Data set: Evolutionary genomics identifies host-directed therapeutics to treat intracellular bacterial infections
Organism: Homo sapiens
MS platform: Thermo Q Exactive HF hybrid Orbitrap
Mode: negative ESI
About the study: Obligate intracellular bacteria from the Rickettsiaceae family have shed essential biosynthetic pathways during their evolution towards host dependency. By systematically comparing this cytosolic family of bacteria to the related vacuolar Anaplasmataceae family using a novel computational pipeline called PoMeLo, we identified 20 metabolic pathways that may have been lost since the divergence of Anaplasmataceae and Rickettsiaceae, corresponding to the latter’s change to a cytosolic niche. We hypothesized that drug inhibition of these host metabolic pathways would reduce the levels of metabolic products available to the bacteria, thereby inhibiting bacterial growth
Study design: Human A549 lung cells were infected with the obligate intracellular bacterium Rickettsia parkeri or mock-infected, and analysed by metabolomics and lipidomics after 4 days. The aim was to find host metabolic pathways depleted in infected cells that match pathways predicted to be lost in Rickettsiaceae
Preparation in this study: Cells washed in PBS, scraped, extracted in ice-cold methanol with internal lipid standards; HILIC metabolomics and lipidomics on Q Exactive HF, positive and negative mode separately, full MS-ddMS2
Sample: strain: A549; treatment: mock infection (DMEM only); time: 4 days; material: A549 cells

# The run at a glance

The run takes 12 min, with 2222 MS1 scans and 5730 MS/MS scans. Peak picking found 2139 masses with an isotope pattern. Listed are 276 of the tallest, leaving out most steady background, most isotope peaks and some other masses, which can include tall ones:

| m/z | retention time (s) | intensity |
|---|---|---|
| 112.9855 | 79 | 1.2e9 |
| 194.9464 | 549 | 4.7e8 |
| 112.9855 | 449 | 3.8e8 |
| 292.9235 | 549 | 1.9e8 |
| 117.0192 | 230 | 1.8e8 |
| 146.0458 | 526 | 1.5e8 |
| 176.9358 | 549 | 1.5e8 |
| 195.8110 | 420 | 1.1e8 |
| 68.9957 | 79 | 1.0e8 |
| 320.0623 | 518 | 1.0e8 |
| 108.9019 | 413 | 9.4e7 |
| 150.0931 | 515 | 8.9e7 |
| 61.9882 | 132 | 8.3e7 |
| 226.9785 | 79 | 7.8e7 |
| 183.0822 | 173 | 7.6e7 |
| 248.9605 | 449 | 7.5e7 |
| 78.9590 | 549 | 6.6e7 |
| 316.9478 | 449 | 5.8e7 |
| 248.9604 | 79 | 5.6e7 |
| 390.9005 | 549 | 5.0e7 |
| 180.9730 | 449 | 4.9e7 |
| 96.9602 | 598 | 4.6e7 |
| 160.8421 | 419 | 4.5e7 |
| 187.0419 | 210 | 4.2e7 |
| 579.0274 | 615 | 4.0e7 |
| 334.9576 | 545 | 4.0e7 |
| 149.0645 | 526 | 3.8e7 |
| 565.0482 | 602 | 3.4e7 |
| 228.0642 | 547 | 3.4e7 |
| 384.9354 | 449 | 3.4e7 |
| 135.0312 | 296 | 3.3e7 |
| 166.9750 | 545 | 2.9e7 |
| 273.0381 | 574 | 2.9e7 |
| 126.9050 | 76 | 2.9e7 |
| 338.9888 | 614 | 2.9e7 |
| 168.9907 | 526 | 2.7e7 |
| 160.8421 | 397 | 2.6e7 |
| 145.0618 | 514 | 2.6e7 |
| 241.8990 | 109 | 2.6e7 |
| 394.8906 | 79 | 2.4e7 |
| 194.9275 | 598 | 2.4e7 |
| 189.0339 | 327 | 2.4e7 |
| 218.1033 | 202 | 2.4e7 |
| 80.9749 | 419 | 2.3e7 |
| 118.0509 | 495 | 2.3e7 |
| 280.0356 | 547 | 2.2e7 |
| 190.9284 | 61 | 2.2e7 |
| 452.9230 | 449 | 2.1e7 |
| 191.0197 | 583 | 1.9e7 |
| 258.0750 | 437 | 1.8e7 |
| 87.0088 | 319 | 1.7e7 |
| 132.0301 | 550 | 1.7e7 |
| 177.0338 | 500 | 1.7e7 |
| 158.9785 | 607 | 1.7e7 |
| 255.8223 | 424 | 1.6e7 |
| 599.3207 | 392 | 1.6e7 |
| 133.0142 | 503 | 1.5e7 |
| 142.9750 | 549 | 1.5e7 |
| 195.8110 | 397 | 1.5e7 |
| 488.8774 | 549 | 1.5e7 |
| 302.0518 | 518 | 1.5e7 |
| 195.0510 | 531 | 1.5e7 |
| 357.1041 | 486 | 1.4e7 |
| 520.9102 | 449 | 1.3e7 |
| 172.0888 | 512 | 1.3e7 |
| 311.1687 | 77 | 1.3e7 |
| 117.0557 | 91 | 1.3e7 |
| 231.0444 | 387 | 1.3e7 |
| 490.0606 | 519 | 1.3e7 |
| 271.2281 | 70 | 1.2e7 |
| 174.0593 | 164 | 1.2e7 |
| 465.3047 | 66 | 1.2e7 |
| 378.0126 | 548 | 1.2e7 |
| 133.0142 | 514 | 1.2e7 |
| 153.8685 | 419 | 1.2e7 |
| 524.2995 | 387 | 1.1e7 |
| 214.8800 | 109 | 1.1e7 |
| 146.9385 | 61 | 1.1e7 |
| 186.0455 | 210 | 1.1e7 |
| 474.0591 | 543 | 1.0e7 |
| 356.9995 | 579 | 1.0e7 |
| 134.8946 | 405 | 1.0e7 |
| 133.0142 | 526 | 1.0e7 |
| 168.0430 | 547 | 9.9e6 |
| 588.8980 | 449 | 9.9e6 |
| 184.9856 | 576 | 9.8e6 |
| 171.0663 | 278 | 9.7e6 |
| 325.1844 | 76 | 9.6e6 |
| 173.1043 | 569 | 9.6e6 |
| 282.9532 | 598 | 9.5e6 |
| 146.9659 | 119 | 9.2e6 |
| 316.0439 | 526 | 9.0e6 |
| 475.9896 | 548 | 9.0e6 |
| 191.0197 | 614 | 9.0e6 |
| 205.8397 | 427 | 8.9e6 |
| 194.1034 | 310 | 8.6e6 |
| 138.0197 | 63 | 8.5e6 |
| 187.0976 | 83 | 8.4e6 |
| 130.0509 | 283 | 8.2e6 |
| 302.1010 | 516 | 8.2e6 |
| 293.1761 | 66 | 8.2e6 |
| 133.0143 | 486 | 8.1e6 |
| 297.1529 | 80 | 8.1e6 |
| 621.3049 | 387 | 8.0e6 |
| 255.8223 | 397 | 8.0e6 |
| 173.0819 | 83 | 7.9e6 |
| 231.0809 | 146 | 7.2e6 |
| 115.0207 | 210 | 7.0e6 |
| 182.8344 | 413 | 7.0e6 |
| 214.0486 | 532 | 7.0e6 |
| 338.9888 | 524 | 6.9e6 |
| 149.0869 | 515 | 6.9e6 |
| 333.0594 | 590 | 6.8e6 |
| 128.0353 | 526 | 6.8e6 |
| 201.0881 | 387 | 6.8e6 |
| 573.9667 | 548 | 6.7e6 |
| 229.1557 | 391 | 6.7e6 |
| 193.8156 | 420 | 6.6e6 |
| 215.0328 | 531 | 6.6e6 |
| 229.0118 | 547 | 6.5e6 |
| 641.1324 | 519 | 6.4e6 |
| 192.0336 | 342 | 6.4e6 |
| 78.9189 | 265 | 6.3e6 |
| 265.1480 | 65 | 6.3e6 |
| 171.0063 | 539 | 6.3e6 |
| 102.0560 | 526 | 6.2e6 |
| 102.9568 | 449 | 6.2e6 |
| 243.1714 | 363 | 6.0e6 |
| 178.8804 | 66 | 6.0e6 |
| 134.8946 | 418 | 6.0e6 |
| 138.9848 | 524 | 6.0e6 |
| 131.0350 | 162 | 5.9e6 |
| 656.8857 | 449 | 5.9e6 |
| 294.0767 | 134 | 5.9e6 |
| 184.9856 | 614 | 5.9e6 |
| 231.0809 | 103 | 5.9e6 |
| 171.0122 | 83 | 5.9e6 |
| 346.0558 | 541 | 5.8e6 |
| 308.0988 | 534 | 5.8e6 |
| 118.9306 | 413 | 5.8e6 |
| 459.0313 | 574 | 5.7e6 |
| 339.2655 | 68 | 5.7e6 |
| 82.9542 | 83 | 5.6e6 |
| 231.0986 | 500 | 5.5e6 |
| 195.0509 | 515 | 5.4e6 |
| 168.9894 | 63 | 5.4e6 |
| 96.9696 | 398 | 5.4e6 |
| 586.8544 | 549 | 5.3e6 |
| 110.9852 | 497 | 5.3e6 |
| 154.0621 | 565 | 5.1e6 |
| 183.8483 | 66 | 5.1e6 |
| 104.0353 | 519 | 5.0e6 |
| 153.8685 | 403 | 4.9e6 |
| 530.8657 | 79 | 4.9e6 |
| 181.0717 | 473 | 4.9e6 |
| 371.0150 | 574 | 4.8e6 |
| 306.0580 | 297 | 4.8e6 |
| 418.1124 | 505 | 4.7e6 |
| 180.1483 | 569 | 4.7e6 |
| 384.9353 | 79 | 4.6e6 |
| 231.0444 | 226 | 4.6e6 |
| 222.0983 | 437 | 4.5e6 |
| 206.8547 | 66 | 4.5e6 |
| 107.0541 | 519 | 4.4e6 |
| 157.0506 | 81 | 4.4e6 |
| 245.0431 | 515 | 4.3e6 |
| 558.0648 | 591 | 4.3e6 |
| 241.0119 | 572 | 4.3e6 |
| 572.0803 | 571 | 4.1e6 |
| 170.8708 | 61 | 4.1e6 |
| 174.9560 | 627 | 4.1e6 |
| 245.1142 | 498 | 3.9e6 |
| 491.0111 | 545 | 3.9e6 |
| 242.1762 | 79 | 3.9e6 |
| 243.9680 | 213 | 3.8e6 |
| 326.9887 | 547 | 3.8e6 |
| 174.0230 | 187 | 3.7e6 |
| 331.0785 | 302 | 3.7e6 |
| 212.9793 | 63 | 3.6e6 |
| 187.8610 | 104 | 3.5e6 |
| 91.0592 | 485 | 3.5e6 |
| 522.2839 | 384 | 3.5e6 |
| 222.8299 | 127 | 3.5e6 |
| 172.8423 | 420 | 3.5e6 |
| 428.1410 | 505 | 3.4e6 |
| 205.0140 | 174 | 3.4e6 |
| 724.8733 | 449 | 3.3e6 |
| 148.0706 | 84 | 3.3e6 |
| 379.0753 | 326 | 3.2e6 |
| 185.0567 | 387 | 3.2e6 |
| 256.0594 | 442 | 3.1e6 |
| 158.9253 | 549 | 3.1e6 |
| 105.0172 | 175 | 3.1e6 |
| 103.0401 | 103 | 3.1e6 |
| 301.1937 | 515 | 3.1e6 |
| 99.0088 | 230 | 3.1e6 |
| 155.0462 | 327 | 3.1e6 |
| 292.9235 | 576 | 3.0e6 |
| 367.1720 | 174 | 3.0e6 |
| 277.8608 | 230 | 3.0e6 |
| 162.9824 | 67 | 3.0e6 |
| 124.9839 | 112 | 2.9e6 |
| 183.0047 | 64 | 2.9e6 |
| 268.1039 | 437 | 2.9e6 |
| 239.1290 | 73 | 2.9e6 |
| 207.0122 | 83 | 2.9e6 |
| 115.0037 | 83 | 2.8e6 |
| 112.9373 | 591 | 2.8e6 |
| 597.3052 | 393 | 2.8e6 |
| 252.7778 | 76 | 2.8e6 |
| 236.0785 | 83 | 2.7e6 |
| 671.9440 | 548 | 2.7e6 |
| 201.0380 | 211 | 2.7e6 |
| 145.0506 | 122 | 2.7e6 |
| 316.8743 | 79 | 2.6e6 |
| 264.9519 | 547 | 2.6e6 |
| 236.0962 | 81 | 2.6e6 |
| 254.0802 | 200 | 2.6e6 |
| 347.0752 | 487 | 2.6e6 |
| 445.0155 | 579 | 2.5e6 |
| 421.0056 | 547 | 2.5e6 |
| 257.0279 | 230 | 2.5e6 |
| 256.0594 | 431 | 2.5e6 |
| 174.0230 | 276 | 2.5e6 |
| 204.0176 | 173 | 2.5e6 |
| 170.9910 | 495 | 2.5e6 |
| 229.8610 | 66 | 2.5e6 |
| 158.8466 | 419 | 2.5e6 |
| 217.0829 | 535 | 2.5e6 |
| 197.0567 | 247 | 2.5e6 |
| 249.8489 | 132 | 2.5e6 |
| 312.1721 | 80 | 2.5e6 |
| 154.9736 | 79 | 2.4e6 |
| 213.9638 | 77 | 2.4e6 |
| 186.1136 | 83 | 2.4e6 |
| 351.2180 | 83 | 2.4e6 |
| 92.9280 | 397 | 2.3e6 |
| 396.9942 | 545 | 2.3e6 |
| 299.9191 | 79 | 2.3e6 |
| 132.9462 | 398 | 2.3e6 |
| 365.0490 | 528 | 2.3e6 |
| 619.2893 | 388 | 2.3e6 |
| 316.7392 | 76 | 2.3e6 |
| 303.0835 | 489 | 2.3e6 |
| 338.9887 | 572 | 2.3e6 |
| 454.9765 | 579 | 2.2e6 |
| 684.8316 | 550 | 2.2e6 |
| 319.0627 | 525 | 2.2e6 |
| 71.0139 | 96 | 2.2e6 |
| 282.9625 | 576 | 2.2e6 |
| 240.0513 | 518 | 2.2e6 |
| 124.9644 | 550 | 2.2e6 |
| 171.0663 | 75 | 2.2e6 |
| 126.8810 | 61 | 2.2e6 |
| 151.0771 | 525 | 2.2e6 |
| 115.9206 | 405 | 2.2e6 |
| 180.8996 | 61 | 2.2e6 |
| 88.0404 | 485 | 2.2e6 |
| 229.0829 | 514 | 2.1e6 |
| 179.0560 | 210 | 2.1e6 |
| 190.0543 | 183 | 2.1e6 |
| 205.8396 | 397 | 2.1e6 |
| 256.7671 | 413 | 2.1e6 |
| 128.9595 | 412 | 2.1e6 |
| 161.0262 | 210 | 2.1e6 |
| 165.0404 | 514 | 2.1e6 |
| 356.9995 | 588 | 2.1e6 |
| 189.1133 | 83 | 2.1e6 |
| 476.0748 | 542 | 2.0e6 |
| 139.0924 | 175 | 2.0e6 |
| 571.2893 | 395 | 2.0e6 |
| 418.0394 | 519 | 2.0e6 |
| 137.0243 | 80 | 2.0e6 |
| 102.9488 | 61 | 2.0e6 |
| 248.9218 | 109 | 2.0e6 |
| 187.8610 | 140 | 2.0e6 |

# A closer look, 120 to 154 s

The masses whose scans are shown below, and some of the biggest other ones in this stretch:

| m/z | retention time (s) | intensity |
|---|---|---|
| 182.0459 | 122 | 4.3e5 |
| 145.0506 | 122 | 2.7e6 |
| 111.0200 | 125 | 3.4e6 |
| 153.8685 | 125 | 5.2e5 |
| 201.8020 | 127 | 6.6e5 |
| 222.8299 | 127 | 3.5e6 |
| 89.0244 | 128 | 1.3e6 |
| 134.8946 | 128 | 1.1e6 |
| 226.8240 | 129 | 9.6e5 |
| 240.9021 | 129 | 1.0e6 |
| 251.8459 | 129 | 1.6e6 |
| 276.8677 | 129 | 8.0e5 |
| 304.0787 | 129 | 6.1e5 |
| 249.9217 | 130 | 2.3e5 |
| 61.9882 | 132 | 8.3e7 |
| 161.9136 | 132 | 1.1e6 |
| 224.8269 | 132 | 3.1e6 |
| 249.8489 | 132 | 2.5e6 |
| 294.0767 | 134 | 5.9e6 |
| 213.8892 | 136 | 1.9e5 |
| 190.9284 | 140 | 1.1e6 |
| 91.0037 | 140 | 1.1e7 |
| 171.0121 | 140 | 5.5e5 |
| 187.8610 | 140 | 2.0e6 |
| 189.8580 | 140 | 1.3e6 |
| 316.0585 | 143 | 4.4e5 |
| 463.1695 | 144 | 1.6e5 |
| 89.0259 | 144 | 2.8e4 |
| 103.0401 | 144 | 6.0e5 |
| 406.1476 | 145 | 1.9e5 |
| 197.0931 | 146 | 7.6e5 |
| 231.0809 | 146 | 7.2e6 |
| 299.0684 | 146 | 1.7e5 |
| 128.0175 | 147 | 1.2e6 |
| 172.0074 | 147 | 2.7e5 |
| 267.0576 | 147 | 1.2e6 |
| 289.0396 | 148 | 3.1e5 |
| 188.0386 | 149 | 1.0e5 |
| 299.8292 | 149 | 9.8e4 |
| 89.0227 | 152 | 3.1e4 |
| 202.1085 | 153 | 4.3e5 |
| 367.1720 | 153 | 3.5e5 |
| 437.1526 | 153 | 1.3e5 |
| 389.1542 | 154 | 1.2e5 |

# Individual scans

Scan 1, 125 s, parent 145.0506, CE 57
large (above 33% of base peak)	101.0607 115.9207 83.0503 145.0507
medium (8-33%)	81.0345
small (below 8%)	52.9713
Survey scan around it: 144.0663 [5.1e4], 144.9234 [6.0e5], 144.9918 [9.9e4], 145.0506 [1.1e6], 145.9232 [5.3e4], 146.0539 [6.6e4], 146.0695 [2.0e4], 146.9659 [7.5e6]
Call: Ion formula C6H9O4-; adduct and structure open. Likely class: Fatty Acyls.
Fragment ions:
- 81.0345 C5H5O- loss of CH2O2 + H2O
- 83.0503 C5H7O- loss of CH2O3
- 101.0607 C5H9O2- loss of CO2
- 145.0507 precursor

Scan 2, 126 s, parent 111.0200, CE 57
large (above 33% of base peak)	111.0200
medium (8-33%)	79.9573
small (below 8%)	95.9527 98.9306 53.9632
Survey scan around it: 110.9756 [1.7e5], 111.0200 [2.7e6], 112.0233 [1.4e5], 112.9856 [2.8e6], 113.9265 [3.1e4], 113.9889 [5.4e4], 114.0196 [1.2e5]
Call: Reads as inorganic or metal-containing ion.

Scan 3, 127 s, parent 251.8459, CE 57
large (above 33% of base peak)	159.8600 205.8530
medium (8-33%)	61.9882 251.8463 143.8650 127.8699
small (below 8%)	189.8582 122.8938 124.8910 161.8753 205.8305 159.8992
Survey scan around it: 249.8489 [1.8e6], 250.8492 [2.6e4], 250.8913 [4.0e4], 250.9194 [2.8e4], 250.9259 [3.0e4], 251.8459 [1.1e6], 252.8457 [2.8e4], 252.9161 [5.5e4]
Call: Reads as inorganic or metal-containing ion.

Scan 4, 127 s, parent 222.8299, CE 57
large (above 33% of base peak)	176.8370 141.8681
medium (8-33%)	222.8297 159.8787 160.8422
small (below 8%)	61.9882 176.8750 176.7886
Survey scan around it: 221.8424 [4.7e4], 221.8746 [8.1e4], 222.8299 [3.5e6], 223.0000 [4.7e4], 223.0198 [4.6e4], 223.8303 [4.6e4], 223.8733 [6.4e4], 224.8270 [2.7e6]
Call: Reads as inorganic or metal-containing ion.

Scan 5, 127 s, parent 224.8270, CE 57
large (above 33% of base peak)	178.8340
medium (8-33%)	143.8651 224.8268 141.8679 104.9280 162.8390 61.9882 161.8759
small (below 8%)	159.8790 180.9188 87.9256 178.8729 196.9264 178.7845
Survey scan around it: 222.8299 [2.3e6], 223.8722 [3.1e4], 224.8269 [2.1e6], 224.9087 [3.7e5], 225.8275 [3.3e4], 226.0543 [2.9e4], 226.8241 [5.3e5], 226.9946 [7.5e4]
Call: Reads as inorganic or metal-containing ion.

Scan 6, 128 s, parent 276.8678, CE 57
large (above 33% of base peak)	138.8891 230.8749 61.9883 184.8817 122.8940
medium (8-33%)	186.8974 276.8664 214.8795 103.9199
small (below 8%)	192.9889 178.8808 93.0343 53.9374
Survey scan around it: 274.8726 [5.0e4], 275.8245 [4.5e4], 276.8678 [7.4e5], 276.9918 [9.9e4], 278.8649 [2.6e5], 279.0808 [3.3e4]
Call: Reads as inorganic or metal-containing ion.

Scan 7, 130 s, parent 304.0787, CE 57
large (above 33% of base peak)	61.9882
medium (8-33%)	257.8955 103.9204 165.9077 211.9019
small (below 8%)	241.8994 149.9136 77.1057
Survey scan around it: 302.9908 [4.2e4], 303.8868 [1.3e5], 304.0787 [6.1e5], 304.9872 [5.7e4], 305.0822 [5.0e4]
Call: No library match. Candidate ion formulas, none certain: C10H14N3O8-, score 0.54.

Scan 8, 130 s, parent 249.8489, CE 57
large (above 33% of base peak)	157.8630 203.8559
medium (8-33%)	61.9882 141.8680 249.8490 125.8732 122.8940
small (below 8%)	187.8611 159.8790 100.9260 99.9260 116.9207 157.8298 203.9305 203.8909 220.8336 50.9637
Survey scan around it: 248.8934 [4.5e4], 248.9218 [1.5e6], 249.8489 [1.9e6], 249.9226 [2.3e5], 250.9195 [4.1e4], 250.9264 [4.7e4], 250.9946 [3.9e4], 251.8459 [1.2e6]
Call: Reads as inorganic or metal-containing ion.

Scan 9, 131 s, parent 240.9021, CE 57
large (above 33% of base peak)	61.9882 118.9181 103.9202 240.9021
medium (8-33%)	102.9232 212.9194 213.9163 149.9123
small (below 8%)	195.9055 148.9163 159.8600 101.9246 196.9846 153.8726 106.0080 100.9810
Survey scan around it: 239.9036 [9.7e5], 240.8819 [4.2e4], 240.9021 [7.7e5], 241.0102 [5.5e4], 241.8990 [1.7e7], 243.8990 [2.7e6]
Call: Reads as inorganic or metal-containing ion.

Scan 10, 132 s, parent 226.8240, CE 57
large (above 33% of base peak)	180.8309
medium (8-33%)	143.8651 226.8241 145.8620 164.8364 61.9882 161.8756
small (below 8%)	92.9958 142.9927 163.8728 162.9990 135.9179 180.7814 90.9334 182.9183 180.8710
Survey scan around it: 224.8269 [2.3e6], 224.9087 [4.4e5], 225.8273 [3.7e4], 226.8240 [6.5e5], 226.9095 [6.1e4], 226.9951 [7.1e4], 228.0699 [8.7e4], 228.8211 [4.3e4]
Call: Reads as inorganic or metal-containing ion.

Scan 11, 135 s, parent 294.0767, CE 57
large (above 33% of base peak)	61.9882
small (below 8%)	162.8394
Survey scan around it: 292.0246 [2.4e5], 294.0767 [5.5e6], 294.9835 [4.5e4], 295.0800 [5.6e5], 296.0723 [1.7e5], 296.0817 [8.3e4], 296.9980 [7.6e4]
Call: Ion formula C9H16N3O6S-; adduct and structure open.

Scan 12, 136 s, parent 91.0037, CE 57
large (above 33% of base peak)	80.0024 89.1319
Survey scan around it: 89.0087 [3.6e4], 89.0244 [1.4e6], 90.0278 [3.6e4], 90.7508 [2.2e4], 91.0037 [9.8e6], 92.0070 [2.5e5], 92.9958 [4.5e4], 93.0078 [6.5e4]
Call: Best ion formula, uncertain: C2H3O4-. A better scan would help confirm this. Much of the strong signal is not assigned to this ion.

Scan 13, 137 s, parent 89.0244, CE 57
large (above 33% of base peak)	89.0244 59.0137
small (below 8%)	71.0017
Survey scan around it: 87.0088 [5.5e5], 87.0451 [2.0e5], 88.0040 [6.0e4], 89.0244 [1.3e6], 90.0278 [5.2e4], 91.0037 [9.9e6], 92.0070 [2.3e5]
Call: C3H5O3-; most likely C3H6O3 as [M-H]-. No structure assigned. A better scan would help confirm this.
Structure candidates for C3H6O3 [M-H]-, most likely first:
- cyclopropane-1,1,2-triol, OC1CC1(O)O (20%)
- 3-(hydroxymethyl)oxiran-2-ol, OCC1OC1O (11%)
- 2-(hydroxymethyl)oxiran-2-ol, OCC1(O)CO1 (10%)
- Dihydroxyacetone, O=C(CO)CO (9%)
- Methoxyacetic acid, COCC(=O)O (8%)
- something else (42%)
Fragment ions:
- 59.0137 C2H3O2- loss of CH2O
- 89.0244 precursor

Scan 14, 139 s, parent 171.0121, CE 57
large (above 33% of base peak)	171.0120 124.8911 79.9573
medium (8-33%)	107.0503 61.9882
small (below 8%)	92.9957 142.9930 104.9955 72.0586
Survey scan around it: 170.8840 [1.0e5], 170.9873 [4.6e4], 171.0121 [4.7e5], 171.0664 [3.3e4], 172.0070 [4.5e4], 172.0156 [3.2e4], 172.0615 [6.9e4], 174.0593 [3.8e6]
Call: Ion formula C7H7O3S-; adduct and structure open. Likely class: Benzene and substituted derivatives.
Fragment ions:
- 107.0503 C7H7O- loss of O2S
- 171.0120 precursor

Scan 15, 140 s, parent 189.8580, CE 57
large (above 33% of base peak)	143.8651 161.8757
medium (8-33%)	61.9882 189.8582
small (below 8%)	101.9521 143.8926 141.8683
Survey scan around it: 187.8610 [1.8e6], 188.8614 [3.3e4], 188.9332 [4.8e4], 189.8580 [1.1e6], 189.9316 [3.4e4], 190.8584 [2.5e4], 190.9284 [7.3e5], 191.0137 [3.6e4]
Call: Reads as inorganic or metal-containing ion. A better scan would help confirm this.

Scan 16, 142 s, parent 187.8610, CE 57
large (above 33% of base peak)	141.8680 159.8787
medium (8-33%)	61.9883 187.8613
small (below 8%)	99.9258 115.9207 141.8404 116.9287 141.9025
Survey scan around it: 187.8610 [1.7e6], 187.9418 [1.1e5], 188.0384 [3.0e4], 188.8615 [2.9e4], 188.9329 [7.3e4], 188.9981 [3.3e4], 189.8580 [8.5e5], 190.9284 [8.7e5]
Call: Reads as inorganic or metal-containing ion.

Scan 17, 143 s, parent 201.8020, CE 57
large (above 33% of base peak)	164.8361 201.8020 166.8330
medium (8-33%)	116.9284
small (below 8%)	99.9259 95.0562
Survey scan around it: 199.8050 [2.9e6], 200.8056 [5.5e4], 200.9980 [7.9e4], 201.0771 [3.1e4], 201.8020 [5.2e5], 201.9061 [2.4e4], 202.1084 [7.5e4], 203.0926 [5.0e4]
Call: Reads as inorganic or metal-containing ion.

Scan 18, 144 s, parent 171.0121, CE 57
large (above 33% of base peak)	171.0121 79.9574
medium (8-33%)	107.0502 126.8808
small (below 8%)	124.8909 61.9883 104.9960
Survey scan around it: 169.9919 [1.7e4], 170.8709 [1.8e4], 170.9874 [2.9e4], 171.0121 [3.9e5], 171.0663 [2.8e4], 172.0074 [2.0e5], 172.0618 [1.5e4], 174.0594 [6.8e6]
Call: Likely p-Toluenesulfonic acid, Cc1ccc(S(=O)(=O)O)cc1 (C7H8O3S, [M-H]-). Likely class: Benzene and substituted derivatives.
Structure candidates for C7H8O3S [M-H]-, most likely first:
- p-Toluenesulfonic acid, Cc1ccc(S(=O)(=O)O)cc1 (72%)
- 2-Methylbenzenesulfonic acid, Cc1ccccc1S(=O)(=O)O (17%)
- 3-methylbenzenesulfonic acid, Cc1cccc(S(=O)(=O)O)c1 (4%)
- something else (7%)
Fragment ions:
- 107.0502 C7H7O- loss of O2S
- 171.0121 precursor

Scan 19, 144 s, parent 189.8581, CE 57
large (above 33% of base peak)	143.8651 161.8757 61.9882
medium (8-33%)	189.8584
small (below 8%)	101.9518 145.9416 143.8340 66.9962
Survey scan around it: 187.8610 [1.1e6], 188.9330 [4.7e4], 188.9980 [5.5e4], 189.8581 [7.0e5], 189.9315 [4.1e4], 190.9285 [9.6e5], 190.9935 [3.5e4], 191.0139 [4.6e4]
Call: Reads as inorganic or metal-containing ion. A better scan would help confirm this.

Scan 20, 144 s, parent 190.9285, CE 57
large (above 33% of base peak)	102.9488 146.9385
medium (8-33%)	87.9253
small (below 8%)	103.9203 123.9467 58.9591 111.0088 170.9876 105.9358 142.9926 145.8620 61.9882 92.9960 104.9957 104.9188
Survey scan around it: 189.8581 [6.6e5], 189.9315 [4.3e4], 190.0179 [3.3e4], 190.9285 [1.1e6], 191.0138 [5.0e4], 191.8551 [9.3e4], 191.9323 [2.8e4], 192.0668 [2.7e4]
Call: Reads as inorganic or metal-containing ion.

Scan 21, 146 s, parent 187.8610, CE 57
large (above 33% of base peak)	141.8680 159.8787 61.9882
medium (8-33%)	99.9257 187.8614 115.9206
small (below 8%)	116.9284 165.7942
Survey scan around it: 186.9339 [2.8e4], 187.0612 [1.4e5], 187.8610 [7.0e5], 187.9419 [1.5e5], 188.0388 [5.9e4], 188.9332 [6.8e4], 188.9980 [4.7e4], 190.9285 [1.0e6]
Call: Reads as inorganic or metal-containing ion.

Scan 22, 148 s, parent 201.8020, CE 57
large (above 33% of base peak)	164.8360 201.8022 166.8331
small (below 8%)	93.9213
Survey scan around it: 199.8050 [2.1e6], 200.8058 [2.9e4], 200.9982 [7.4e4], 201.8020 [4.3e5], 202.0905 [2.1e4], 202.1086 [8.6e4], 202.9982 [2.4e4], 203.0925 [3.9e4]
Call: Reads as inorganic or metal-containing ion. A better scan would help confirm this.

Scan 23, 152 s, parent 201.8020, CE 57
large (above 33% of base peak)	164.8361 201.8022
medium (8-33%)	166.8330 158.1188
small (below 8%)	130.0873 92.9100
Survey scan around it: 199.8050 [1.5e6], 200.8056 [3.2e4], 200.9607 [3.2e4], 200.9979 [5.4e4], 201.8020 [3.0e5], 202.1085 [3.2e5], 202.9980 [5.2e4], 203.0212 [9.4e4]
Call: Reads as inorganic or metal-containing ion. A better scan would help confirm this. The spectrum may be mixed.

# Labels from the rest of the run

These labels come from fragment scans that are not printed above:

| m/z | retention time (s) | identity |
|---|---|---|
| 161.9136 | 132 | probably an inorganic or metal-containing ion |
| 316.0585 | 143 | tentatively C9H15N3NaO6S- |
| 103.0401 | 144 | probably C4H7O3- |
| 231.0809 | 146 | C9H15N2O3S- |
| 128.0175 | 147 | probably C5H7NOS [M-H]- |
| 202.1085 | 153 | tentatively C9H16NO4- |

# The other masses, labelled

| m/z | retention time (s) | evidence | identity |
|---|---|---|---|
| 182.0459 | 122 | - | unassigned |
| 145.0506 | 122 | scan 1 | C6H9O4- |
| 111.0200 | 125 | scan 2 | probably an inorganic or metal-containing ion |
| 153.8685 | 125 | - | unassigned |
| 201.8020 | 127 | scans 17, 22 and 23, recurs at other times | probably an inorganic or metal-containing ion (perhaps background, or a peak's tail) |
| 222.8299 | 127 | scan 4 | probably an inorganic or metal-containing ion |
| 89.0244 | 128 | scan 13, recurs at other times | probably C3H6O3 [M-H]- (perhaps background, or a peak's tail) |
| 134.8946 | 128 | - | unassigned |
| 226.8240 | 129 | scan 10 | probably an inorganic or metal-containing ion |
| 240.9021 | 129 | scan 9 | probably an inorganic or metal-containing ion |
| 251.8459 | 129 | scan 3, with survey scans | probably an isotope peak of 249.8489 |
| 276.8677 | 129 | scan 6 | probably an inorganic or metal-containing ion |
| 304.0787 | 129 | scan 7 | unassigned |
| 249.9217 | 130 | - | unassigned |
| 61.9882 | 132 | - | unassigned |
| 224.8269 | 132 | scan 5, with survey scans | probably an isotope peak of 222.8299 |
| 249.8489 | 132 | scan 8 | probably an inorganic or metal-containing ion |
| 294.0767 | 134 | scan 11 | C9H16N3O6S- |
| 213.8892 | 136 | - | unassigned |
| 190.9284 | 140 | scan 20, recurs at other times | probably an inorganic or metal-containing ion (perhaps background, or a peak's tail) |
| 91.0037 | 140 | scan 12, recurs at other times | tentatively C2H3O4- (the spectrum may be mixed) (perhaps background, or a peak's tail) |
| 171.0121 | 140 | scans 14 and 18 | likely p-Toluenesulfonic acid, C7H8O3S [M-H]-, usually a lab contaminant |
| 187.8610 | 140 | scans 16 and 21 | probably an inorganic or metal-containing ion |
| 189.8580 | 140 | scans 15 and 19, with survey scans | probably an isotope peak of 187.8610 |
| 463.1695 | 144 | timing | probably [2M-H]- of the molecule that gives 231.0809 (C9H16N2O3S) |
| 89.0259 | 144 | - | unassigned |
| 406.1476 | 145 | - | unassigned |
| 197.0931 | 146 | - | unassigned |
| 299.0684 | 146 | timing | probably [M-H+HCOONa]- of the molecule that gives 231.0809 (C9H16N2O3S) |
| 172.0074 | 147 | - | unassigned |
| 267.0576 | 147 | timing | probably [M+Cl]- of the molecule that gives 231.0809 (C9H16N2O3S) |
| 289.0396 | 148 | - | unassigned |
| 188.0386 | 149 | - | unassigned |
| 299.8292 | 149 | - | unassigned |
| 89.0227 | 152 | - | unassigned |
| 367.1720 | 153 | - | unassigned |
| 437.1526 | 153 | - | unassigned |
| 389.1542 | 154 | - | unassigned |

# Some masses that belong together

- At 146 s, 4 masses probably come from one molecule, C9H16N2O3S: 231.0809 [M-H]-, 267.0576 [M+Cl]-, 299.0684 [M-H+HCOONa]- and 463.1695 [2M-H]-.